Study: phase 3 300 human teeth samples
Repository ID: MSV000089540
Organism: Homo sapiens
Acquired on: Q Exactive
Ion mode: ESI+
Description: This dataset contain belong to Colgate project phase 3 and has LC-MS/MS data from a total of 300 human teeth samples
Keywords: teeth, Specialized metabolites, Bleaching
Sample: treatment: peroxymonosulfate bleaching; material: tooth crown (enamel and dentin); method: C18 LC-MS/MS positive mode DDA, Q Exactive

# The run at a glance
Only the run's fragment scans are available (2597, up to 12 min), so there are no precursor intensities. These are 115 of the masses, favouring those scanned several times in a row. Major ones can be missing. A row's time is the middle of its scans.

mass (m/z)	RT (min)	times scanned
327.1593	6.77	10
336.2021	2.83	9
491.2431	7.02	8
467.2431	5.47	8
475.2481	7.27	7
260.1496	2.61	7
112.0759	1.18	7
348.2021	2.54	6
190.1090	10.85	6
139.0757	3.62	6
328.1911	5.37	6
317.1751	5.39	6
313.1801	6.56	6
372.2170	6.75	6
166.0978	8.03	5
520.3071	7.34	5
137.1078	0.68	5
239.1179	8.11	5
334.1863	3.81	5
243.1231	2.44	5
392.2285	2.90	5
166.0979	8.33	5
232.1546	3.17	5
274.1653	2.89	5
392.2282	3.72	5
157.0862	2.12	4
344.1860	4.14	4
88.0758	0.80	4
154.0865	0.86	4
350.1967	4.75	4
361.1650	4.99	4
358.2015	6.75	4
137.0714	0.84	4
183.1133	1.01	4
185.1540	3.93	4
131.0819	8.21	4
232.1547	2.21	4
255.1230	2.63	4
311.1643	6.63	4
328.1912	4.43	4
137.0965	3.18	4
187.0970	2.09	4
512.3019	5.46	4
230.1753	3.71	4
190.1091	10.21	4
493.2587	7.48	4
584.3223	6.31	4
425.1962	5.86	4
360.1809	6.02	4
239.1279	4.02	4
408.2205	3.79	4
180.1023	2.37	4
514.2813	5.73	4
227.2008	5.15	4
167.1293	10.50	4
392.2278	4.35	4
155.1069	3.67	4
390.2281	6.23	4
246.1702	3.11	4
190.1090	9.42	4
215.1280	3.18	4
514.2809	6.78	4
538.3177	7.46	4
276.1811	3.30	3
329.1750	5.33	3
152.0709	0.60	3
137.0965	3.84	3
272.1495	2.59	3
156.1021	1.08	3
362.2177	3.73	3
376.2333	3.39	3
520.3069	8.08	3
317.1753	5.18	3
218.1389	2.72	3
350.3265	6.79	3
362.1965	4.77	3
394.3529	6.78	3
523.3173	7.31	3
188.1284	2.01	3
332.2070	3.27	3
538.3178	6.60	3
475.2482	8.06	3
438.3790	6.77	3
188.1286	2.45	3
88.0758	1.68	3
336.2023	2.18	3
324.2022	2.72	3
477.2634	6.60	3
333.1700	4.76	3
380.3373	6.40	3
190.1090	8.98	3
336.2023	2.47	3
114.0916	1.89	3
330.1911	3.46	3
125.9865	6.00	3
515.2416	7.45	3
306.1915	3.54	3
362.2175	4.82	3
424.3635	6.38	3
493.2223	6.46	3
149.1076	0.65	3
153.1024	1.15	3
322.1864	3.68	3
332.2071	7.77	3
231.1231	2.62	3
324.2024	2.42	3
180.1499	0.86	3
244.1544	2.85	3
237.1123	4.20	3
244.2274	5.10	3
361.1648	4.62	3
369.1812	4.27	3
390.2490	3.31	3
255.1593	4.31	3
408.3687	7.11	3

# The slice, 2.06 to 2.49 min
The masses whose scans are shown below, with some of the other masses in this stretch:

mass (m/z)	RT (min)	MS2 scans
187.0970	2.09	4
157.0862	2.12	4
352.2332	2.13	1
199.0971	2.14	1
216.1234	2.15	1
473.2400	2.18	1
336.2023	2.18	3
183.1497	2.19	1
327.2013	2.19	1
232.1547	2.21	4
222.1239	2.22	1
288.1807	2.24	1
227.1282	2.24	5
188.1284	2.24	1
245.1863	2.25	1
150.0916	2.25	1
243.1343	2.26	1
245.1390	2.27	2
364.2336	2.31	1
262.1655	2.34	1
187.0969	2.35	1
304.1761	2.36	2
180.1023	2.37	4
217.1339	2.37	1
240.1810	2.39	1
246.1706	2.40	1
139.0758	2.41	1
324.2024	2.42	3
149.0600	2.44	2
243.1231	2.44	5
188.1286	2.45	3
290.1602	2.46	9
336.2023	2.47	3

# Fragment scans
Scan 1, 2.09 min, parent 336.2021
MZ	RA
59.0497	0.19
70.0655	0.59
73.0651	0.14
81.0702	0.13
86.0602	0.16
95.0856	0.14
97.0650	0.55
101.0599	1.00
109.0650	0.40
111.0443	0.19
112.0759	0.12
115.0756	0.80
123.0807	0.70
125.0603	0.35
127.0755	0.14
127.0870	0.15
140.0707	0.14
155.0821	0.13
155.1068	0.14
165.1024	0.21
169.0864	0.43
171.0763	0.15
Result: Composition C15H30NO7+; not identified further. Estimated probability 0.91.
Assigned peaks: 59.0497 C3H7O+; 73.0651 C4H9O+; 81.0702 C6H9+; 95.0856 C7H11+; 97.0650 C6H9O+; 101.0599 C5H9O2+; 109.0650 C7H9O+; 111.0443 C6H7O2+; 115.0756 C6H11O2+; 125.0603 C7H9O2+; 127.0755 C7H11O2+; 155.1068 C9H15O2+; 169.0864 C9H13O3+

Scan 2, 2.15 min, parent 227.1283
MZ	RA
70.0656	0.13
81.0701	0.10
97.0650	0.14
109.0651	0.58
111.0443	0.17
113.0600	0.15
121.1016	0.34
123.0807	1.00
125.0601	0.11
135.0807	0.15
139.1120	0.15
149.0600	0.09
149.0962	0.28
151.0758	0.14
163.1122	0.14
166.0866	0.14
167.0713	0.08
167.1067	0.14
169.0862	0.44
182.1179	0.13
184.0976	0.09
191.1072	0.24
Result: Formula only (level 4): ion C12H19O4+; adduct uncertain.
Assigned peaks: 81.0701 C6H9+; 97.0650 C6H9O+; 109.0651 C7H9O+; 111.0443 C6H7O2+; 113.0600 C6H9O2+; 121.1016 C9H13+; 125.0601 C7H9O2+; 135.0807 C9H11O+ (loss of C3H8O3); 139.1120 C9H15O+ (loss of C3H4O3); 149.0600 C9H9O2+; 149.0962 C10H13O+ (loss of C2H6O3); 151.0758 C9H11O2+ (loss of C3H8O2); 163.1122 C11H15O+ (loss of CH2O2 + H2O); 167.0713 C9H11O3+ (loss of C3H8O); 167.1067 C10H15O2+ (loss of C2H4O2); 169.0862 C9H13O3+ (loss of C3H6O); 191.1072 C12H15O2+ (loss of 2 H2O)

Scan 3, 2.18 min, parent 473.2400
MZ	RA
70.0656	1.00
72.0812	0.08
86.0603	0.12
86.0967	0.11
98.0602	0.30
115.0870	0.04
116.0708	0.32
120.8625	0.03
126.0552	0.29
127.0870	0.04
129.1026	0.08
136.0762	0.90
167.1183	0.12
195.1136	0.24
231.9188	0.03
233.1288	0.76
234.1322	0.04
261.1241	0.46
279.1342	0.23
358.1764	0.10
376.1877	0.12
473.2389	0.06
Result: Ion C24H33N4O6+, likely [M+H]+ of C24H32N4O6; structure open. Estimated probability 1.00. Likely class: Polypeptides.
Assigned peaks: 70.0656 C4H8N+; 72.0812 C4H10N+; 86.0603 C4H8NO+; 86.0967 C5H12N+; 98.0602 C5H8NO+; 116.0708 C5H10NO2+; 126.0552 C6H8NO2+; 129.1026 C6H13N2O+; 136.0762 C8H10NO+; 167.1183 C9H15N2O+; 195.1136 C10H15N2O2+; 233.1288 C13H17N2O2+; 261.1241 C14H17N2O3+; 279.1342 C14H19N2O4+; 358.1764 C19H24N3O4+; 376.1877 C19H26N3O5+ (loss of C5H7NO); 473.2389 precursor
Ranked candidates for C24H32N4O6 [M+H]+: O=C(O)C1CCCN1C(=O)C(Cc1ccc(O)cc1)NC(=O)C1CCCN1C(=O)C1CCCN1 (in silico): 0.13; other: 0.87

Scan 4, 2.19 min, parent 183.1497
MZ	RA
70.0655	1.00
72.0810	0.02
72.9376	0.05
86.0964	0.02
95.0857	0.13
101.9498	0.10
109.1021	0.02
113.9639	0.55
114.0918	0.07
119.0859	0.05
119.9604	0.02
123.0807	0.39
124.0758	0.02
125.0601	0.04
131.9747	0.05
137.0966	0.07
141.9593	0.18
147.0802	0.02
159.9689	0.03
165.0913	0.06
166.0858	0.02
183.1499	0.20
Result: Best ion formula, uncertain: C10H19N2O+. Estimated probability 0.59.
Assigned peaks: 70.0655 C4H8N+; 95.0857 C7H11+ (loss of C3H8N2O); 114.0918 C6H12NO+ (loss of C4H7N); 119.0859 C9H11+; 137.0966 C9H13O+ (loss of CH6N2); 183.1499 precursor
Ranked candidates for C10H18N2O [M+H]+: piperidin-1-yl(pyrrolidin-2-yl)methanone, O=C(C1CCCN1)N1CCCCC1: 0.06; N-cyclopentylpyrrolidine-2-carboxamide, O=C(NC1CCCC1)C1CCCN1: 0.05; other: 0.89

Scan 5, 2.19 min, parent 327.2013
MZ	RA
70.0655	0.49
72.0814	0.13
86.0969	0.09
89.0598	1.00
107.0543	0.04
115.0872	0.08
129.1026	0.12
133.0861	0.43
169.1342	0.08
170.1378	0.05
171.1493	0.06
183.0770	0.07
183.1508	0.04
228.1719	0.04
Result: Fragments with one fitting formula: 171.1493 C9H19N2O+, 169.1342 C9H17N2O+, 133.0861 C6H13O3+, 129.1026 C6H13N2O+, 115.0872 C5H11N2O+, 89.0598 C4H9O2+, 86.0969 C5H12N+, 72.0814 C4H10N+, 70.0655 C4H8N+.

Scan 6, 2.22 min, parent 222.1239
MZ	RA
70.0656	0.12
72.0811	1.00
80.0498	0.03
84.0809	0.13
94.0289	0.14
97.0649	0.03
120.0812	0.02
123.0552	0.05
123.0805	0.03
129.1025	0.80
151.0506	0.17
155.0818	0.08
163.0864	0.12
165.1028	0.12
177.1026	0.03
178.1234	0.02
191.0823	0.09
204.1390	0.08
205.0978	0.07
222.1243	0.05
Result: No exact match. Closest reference: a known compound, O=C(NCC(=O)N1CCCC1)Nc1ccc2ccccc2c1 ([M+H]+ 298.1550), shifted by -76.0313 (-C6H4). (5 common, 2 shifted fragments) Formula C11H15N3O2, [M+H]+. Treat the relationship as a lead only.
Assigned peaks: 70.0656 C4H8N+; 72.0811 C4H10N+; 84.0809 C5H10N+; 123.0552 C6H7N2O+ (loss of C5H9NO); 129.1025 C6H13N2O+ (loss of C5H3NO); 151.0506 C7H7N2O2+ (loss of C4H9N); 155.0818 C7H11N2O2+ (loss of C4H5N); 222.1243 precursor

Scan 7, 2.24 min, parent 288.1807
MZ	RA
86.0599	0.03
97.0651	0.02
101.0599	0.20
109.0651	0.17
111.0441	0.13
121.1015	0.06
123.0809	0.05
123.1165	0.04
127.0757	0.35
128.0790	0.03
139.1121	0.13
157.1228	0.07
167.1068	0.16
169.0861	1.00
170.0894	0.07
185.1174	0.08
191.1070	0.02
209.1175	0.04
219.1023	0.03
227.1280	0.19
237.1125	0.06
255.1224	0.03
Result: Ion C14H26NO5+, likely [M+NH4]+ of C14H22O5; structure open. Estimated probability 0.75.
Assigned peaks: 101.0599 C5H9O2+; 109.0651 C7H9O+; 111.0441 C6H7O2+; 121.1015 C9H13+; 127.0757 C7H11O2+; 139.1121 C9H15O+; 157.1228 C9H17O2+; 167.1068 C10H15O2+; 169.0861 C9H13O3+; 185.1174 C10H17O3+; 227.1280 C12H19O4+ (loss of C2H7NO)

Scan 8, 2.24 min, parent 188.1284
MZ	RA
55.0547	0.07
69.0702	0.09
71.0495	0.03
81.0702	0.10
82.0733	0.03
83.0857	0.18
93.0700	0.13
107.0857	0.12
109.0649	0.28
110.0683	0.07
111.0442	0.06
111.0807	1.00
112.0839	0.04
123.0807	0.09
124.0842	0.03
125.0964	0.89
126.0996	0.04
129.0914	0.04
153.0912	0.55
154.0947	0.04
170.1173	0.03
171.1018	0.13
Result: Composition C9H18NO3+; not identified further. Estimated probability 1.00. Likely class: Lactones.
Assigned peaks: 55.0547 C4H7+; 69.0702 C5H9+; 81.0702 C6H9+; 83.0857 C6H11+; 93.0700 C7H9+; 107.0857 C8H11+; 109.0649 C7H9O+; 111.0442 C6H7O2+; 111.0807 C7H11O+ (loss of C2H7NO2); 125.0964 C8H13O+ (loss of CH5NO2); 129.0914 C7H13O2+ (loss of C2H5NO); 153.0912 C9H13O2+ (loss of H2O + NH3); 171.1018 C9H15O3+ (loss of NH3)

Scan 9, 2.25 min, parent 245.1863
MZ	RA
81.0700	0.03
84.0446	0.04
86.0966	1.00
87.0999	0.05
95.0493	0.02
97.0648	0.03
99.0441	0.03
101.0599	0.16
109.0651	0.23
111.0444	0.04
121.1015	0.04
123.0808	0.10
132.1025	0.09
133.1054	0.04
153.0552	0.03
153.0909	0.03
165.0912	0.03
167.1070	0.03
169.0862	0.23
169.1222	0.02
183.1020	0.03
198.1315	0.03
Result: Tentatively Leucylleucine, CC(C)CC(N)C(=O)NC(CC(C)C)C(=O)O or a related isomer (C12H24N2O3, [M+H]+). Estimated probability 0.66. Likely class: Carboxylic acids and derivatives.
Assigned peaks: 86.0966 C5H12N+; 101.0599 C5H9O2+; 109.0651 C7H9O+; 121.1015 C9H13+; 132.1025 C6H14NO2+

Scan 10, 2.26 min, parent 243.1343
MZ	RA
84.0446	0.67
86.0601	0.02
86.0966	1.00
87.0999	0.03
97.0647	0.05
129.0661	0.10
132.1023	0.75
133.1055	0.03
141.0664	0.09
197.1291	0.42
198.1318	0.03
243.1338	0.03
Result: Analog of Pyroglutamylvaline (CC(C)C(NC(=O)C1CCC(=O)N1)C(=O)O); mass difference +14.0157, +CH2. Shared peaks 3, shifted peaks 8. Likely C11H18N2O4, observed as [M+H]+. Probably one more CH2 (methylated form or homolog); the site is not known. The link is tentative.
Assigned peaks: 84.0446 C4H6NO+; 86.0966 C5H12N+; 129.0661 C5H9N2O2+; 132.1023 C6H14NO2+; 197.1291 C10H17N2O2+ (loss of CH2O2); 243.1338 precursor

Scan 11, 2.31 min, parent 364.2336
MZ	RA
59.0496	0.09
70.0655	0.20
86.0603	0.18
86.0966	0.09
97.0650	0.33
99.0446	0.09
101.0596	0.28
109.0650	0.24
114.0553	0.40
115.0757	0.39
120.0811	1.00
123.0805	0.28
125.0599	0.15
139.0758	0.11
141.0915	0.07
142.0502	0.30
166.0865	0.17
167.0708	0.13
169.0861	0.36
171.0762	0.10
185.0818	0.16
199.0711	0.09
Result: Candidate ion formulas, none certain: C17H34NO7+ 0.85; C18H38NO2S2+ 0.09. Under C17H34NO7+: fragment formulas: 185.0818 C9H13O4+, 169.0861 C9H13O3+, 167.0708 C9H11O3+, 166.0865 C9H12NO2+, 141.0915 C8H13O2+, 139.0758 C8H11O2+, 125.0599 C7H9O2+, 115.0757 C6H11O2+, 109.0650 C7H9O+, 101.0596 C5H9O2+, 99.0446 C5H7O2+, 97.0650 C6H9O+, 59.0496 C3H7O+.

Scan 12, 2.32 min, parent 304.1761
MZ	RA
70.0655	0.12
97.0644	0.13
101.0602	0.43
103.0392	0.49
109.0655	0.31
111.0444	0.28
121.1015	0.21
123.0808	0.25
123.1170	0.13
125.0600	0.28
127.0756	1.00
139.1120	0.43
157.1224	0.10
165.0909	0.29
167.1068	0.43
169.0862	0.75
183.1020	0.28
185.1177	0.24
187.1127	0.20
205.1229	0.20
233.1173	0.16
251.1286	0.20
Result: Ion C14H26NO6+, likely [M+NH4]+ of C14H22O6; structure open. Estimated probability 0.96.
Assigned peaks: 97.0644 C6H9O+; 101.0602 C5H9O2+; 103.0392 C4H7O3+; 109.0655 C7H9O+; 111.0444 C6H7O2+; 121.1015 C9H13+; 123.1170 C9H15+; 125.0600 C7H9O2+; 127.0756 C7H11O2+; 139.1120 C9H15O+; 157.1224 C9H17O2+; 165.0909 C10H13O2+; 167.1068 C10H15O2+; 169.0862 C9H13O3+; 183.1020 C10H15O3+; 185.1177 C10H17O3+; 187.1127 C13H15O+; 205.1229 C13H17O2+; 233.1173 C14H17O3+; 251.1286 C14H19O4+ (loss of 2 H2O + NH3)

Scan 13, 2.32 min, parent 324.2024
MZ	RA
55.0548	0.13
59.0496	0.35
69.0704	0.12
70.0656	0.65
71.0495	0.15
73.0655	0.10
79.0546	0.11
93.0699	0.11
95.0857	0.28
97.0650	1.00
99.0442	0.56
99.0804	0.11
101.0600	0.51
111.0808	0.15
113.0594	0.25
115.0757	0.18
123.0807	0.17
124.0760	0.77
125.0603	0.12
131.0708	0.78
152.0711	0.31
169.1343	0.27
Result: Composition C14H30NO7+; not identified further. Estimated probability 0.98.
Assigned peaks: 55.0548 C4H7+; 59.0496 C3H7O+; 69.0704 C5H9+; 71.0495 C4H7O+; 73.0655 C4H9O+; 79.0546 C6H7+; 93.0699 C7H9+; 95.0857 C7H11+; 97.0650 C6H9O+; 99.0442 C5H7O2+; 99.0804 C6H11O+; 101.0600 C5H9O2+; 111.0808 C7H11O+; 113.0594 C6H9O2+; 115.0757 C6H11O2+; 125.0603 C7H9O2+; 131.0708 C6H11O3+; 152.0711 C8H10NO2+

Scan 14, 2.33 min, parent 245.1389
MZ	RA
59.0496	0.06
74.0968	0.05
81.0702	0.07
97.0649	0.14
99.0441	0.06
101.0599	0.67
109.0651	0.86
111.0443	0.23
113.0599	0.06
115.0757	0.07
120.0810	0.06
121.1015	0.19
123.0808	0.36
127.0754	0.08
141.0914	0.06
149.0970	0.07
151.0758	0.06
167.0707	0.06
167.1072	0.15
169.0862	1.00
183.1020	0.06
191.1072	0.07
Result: Composition C12H21O5+; not identified further. Estimated probability 0.98.
Assigned peaks: 59.0496 C3H7O+; 81.0702 C6H9+; 97.0649 C6H9O+; 99.0441 C5H7O2+; 101.0599 C5H9O2+; 109.0651 C7H9O+; 111.0443 C6H7O2+; 113.0599 C6H9O2+; 115.0757 C6H11O2+; 121.1015 C9H13+; 127.0754 C7H11O2+; 141.0914 C8H13O2+; 149.0970 C10H13O+; 151.0758 C9H11O2+; 167.0707 C9H11O3+; 167.1072 C10H15O2+ (loss of C2H6O3); 169.0862 C9H13O3+ (loss of C3H8O2); 183.1020 C10H15O3+ (loss of C2H6O2); 191.1072 C12H15O2+ (loss of 3 H2O)

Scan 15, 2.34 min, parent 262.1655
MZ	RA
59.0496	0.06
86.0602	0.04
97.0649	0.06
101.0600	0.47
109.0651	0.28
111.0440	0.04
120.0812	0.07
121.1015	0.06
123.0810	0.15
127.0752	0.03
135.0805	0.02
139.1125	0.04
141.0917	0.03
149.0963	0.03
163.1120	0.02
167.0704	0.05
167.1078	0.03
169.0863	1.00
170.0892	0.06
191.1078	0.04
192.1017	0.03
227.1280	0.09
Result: Ion C12H24NO5+, likely [M+NH4]+ of C12H20O5; structure open. Estimated probability 0.97.
Assigned peaks: 59.0496 C3H7O+; 97.0649 C6H9O+; 101.0600 C5H9O2+; 109.0651 C7H9O+; 121.1015 C9H13+; 167.0704 C9H11O3+; 169.0863 C9H13O3+; 227.1280 C12H19O4+ (loss of H2O + NH3)

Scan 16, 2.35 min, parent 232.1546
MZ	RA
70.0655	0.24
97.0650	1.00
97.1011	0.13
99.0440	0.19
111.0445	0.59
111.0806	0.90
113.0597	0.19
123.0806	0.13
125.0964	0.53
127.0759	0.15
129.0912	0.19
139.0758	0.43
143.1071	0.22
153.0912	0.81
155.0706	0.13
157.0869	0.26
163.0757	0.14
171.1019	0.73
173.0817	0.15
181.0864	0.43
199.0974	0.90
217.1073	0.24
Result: Composition C11H22NO4+; not identified further. Estimated probability 1.00.
Assigned peaks: 97.0650 C6H9O+; 97.1011 C7H13+; 99.0440 C5H7O2+; 111.0445 C6H7O2+; 111.0806 C7H11O+; 113.0597 C6H9O2+; 125.0964 C8H13O+; 127.0759 C7H11O2+; 129.0912 C7H13O2+; 139.0758 C8H11O2+; 143.1071 C8H15O2+ (loss of C3H7NO2); 153.0912 C9H13O2+; 155.0706 C8H11O3+; 157.0869 C8H13O3+ (loss of C3H9NO); 171.1019 C9H15O3+ (loss of C2H7NO); 173.0817 C8H13O4+ (loss of C3H9N)

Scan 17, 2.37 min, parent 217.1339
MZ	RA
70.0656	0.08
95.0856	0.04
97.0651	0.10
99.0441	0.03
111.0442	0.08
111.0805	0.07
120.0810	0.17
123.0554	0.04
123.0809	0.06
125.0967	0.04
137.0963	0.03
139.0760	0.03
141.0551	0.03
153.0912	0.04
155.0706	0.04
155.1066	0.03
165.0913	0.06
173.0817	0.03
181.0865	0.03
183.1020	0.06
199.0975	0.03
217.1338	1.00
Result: Best ion formula, uncertain: C13H17N2O+. Estimated probability 0.83.
Assigned peaks: 70.0656 C4H8N+; 95.0856 C7H11+; 97.0651 C6H9O+; 111.0805 C7H11O+; 120.0810 C8H10N+ (loss of C5H7NO); 123.0554 C6H7N2O+ (loss of C7H10); 125.0967 C8H13O+ (loss of C5H4N2); 137.0963 C9H13O+ (loss of C4H4N2); 217.1338 precursor

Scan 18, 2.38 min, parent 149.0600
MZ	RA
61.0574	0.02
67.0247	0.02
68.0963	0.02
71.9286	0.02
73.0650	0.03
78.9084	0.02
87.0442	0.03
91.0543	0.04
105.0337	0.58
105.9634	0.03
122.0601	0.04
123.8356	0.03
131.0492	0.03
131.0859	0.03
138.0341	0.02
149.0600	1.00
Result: Ion C9H9O2+, likely [M+H]+ of C9H8O2; structure open. Estimated probability 0.91.
Assigned peaks: 91.0543 C7H7+ (loss of C2H2O2); 105.0337 C7H5O+ (loss of C2H4O); 131.0492 C9H7O+ (loss of H2O); 149.0600 precursor
Ranked candidates for C9H8O2 [M+H]+: Cinnamic acid, O=C(O)C=Cc1ccccc1: 0.44; Vinyl benzoate, C=COC(=O)c1ccccc1: 0.10; other: 0.46

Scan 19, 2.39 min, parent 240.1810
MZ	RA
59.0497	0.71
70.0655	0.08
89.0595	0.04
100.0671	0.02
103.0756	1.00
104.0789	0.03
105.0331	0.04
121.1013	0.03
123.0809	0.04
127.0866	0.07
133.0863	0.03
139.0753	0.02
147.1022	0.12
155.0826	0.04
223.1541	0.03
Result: Likely Tetraglyme, COCCOCCOCCOCCOC (C10H22O5, [M+NH4]+). Estimated probability 0.82. Likely class: Organooxygen compounds.
Assigned peaks: 59.0497 C3H7O+; 103.0756 C5H11O2+ (*CCOCCOC); 147.1022 C7H15O3+ (*CCOCCOCCOC)
Ranked candidates for C10H22O5 [M+NH4]+: Tetraglyme, COCCOCCOCCOCCOC: 0.82; other: 0.18

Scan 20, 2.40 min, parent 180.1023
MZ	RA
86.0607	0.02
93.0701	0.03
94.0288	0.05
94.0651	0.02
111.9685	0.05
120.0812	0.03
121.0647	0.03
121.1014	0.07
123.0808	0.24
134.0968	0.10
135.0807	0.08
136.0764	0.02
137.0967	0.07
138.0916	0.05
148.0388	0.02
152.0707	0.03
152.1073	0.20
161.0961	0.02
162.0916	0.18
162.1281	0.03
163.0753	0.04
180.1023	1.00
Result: Ion C10H14NO2+, likely [M+H]+ of C10H13NO2; structure open. Estimated probability 0.82.
Assigned peaks: 86.0607 C4H8NO+ (loss of C6H6O); 93.0701 C7H9+ (loss of C3H5NO2); 94.0288 C5H4NO+ (loss of C5H10O); 94.0651 C6H8N+ (loss of C4H6O2); 120.0812 C8H10N+ (loss of C2H4O2); 121.0647 C8H9O+ (loss of C2H5NO); 121.1014 C9H13+ (loss of CHNO2); 134.0968 C9H12N+ (loss of CH2O2); 135.0807 C9H11O+ (loss of CH3NO); 136.0764 C8H10NO+ (loss of C2H4O); 137.0967 C9H13O+ (loss of HNCO); 138.0916 C8H12NO+ (loss of C2H2O); 152.0707 C8H10NO2+ (loss of C2H4); 152.1073 C9H14NO+ (loss of CO); 162.0916 C10H12NO+ (loss of H2O); 163.0753 C10H11O2+ (loss of NH3); 180.1023 precursor

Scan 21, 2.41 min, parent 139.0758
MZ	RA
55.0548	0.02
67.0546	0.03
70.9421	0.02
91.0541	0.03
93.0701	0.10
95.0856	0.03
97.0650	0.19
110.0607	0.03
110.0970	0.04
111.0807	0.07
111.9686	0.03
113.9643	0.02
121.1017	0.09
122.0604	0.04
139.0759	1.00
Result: Composition C8H11O2+; not identified further. Estimated probability 1.00.
Assigned peaks: 55.0548 C4H7+ (loss of C4H4O2); 67.0546 C5H7+ (loss of C3H4O2); 91.0541 C7H7+ (loss of CH4O2); 93.0701 C7H9+ (loss of CH2O2); 95.0856 C7H11+ (loss of CO2); 97.0650 C6H9O+ (loss of C2H2O); 111.0807 C7H11O+ (loss of CO); 139.0759 precursor
Ranked candidates for C8H10O2 [M+H]+: Anisyl alcohol, COc1ccc(CO)cc1: 0.05; [(E)-hex-2-en-4-ynyl] acetate, CC#CC=CCOC(C)=O: 0.04; 3-Acetyl-2,5-dimethylfuran, CC(=O)c1cc(C)oc1C: 0.03; other: 0.88

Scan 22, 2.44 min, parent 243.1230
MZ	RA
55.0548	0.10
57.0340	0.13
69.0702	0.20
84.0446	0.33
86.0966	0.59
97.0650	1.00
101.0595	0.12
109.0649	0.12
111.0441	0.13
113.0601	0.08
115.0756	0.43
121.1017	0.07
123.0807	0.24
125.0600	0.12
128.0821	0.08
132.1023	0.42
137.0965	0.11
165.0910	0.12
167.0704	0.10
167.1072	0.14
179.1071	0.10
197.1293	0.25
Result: Precursor loses C6H10O4 to 97.0650. Fragments with one fitting formula: 167.1072 C10H15O2+, 137.0965 C9H13O+, 132.1023 C6H14NO2+, 128.0821 C5H10N3O+, 125.0600 C7H9O2+, 121.1017 C9H13+, 115.0756 C6H11O2+, 113.0601 C6H9O2+, 111.0441 C6H7O2+, 109.0649 C7H9O+, 97.0650 C6H9O+, 86.0966 C5H12N+, 84.0446 C4H6NO+, 69.0702 C5H9+, 57.0340 C3H5O+, 55.0548 C4H7+.

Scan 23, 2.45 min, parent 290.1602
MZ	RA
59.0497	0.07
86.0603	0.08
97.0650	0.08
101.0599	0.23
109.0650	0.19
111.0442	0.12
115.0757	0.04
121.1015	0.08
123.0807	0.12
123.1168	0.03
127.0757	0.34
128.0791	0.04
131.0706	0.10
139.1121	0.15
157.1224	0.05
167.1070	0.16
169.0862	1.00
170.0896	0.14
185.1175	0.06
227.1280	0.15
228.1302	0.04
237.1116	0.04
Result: Composition C13H24NO6+; not identified further. Estimated probability 0.99.
Assigned peaks: 59.0497 C3H7O+; 97.0650 C6H9O+; 101.0599 C5H9O2+; 109.0650 C7H9O+; 111.0442 C6H7O2+; 115.0757 C6H11O2+; 121.1015 C9H13+; 127.0757 C7H11O2+; 131.0706 C6H11O3+; 139.1121 C9H15O+; 157.1224 C9H17O2+; 167.1070 C10H15O2+; 169.0862 C9H13O3+; 185.1175 C10H17O3+; 227.1280 C12H19O4+ (loss of CH5NO2); 237.1116 C13H17O4+ (loss of 2 H2O + NH3)

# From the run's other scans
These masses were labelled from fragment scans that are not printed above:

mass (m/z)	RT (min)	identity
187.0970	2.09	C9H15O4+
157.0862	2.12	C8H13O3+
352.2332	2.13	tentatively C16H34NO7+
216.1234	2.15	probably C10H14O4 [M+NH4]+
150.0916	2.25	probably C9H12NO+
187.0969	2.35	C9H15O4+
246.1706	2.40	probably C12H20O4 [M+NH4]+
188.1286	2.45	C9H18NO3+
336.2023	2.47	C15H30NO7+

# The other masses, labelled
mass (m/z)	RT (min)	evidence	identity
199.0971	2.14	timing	probably [M+H]+ of the molecule that gives 216.1234 (C10H14O4)
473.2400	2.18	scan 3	probably C24H32N4O6 [M+H]+
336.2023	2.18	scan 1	C15H30NO7+
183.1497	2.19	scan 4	tentatively C10H19N2O+
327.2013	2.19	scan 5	unknown
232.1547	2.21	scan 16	C11H22NO4+
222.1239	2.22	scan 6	probably C11H15N3O2 [M+H]+
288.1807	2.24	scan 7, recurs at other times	probably C14H22O5 [M+NH4]+ (perhaps background, or a peak's tail)
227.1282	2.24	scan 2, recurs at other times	C12H19O4+ (perhaps background, or a peak's tail)
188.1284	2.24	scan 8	C9H18NO3+
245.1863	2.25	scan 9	tentatively Leucylleucine or an isomer, C12H24N2O3 [M+H]+
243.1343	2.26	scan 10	probably C11H18N2O4 [M+H]+
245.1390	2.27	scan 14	C12H21O5+
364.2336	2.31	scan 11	unknown
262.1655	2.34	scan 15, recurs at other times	probably C12H20O5 [M+NH4]+ (perhaps background, or a peak's tail)
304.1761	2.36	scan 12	probably C14H22O6 [M+NH4]+
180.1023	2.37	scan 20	probably C10H13NO2 [M+H]+
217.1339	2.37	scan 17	tentatively C13H17N2O+
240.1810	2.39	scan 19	likely Tetraglyme, C10H22O5 [M+NH4]+, usually a lab contaminant
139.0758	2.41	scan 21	C8H11O2+
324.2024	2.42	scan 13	C14H30NO7+
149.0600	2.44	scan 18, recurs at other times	probably C9H8O2 [M+H]+ (perhaps background, or a peak's tail)
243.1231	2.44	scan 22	unknown
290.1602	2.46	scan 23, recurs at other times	C13H24NO6+ (perhaps background, or a peak's tail)

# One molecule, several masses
- At 2.15 min, 2 masses probably come from one molecule, C10H14O4: 216.1234 [M+NH4]+ and 199.0971 [M+H]+.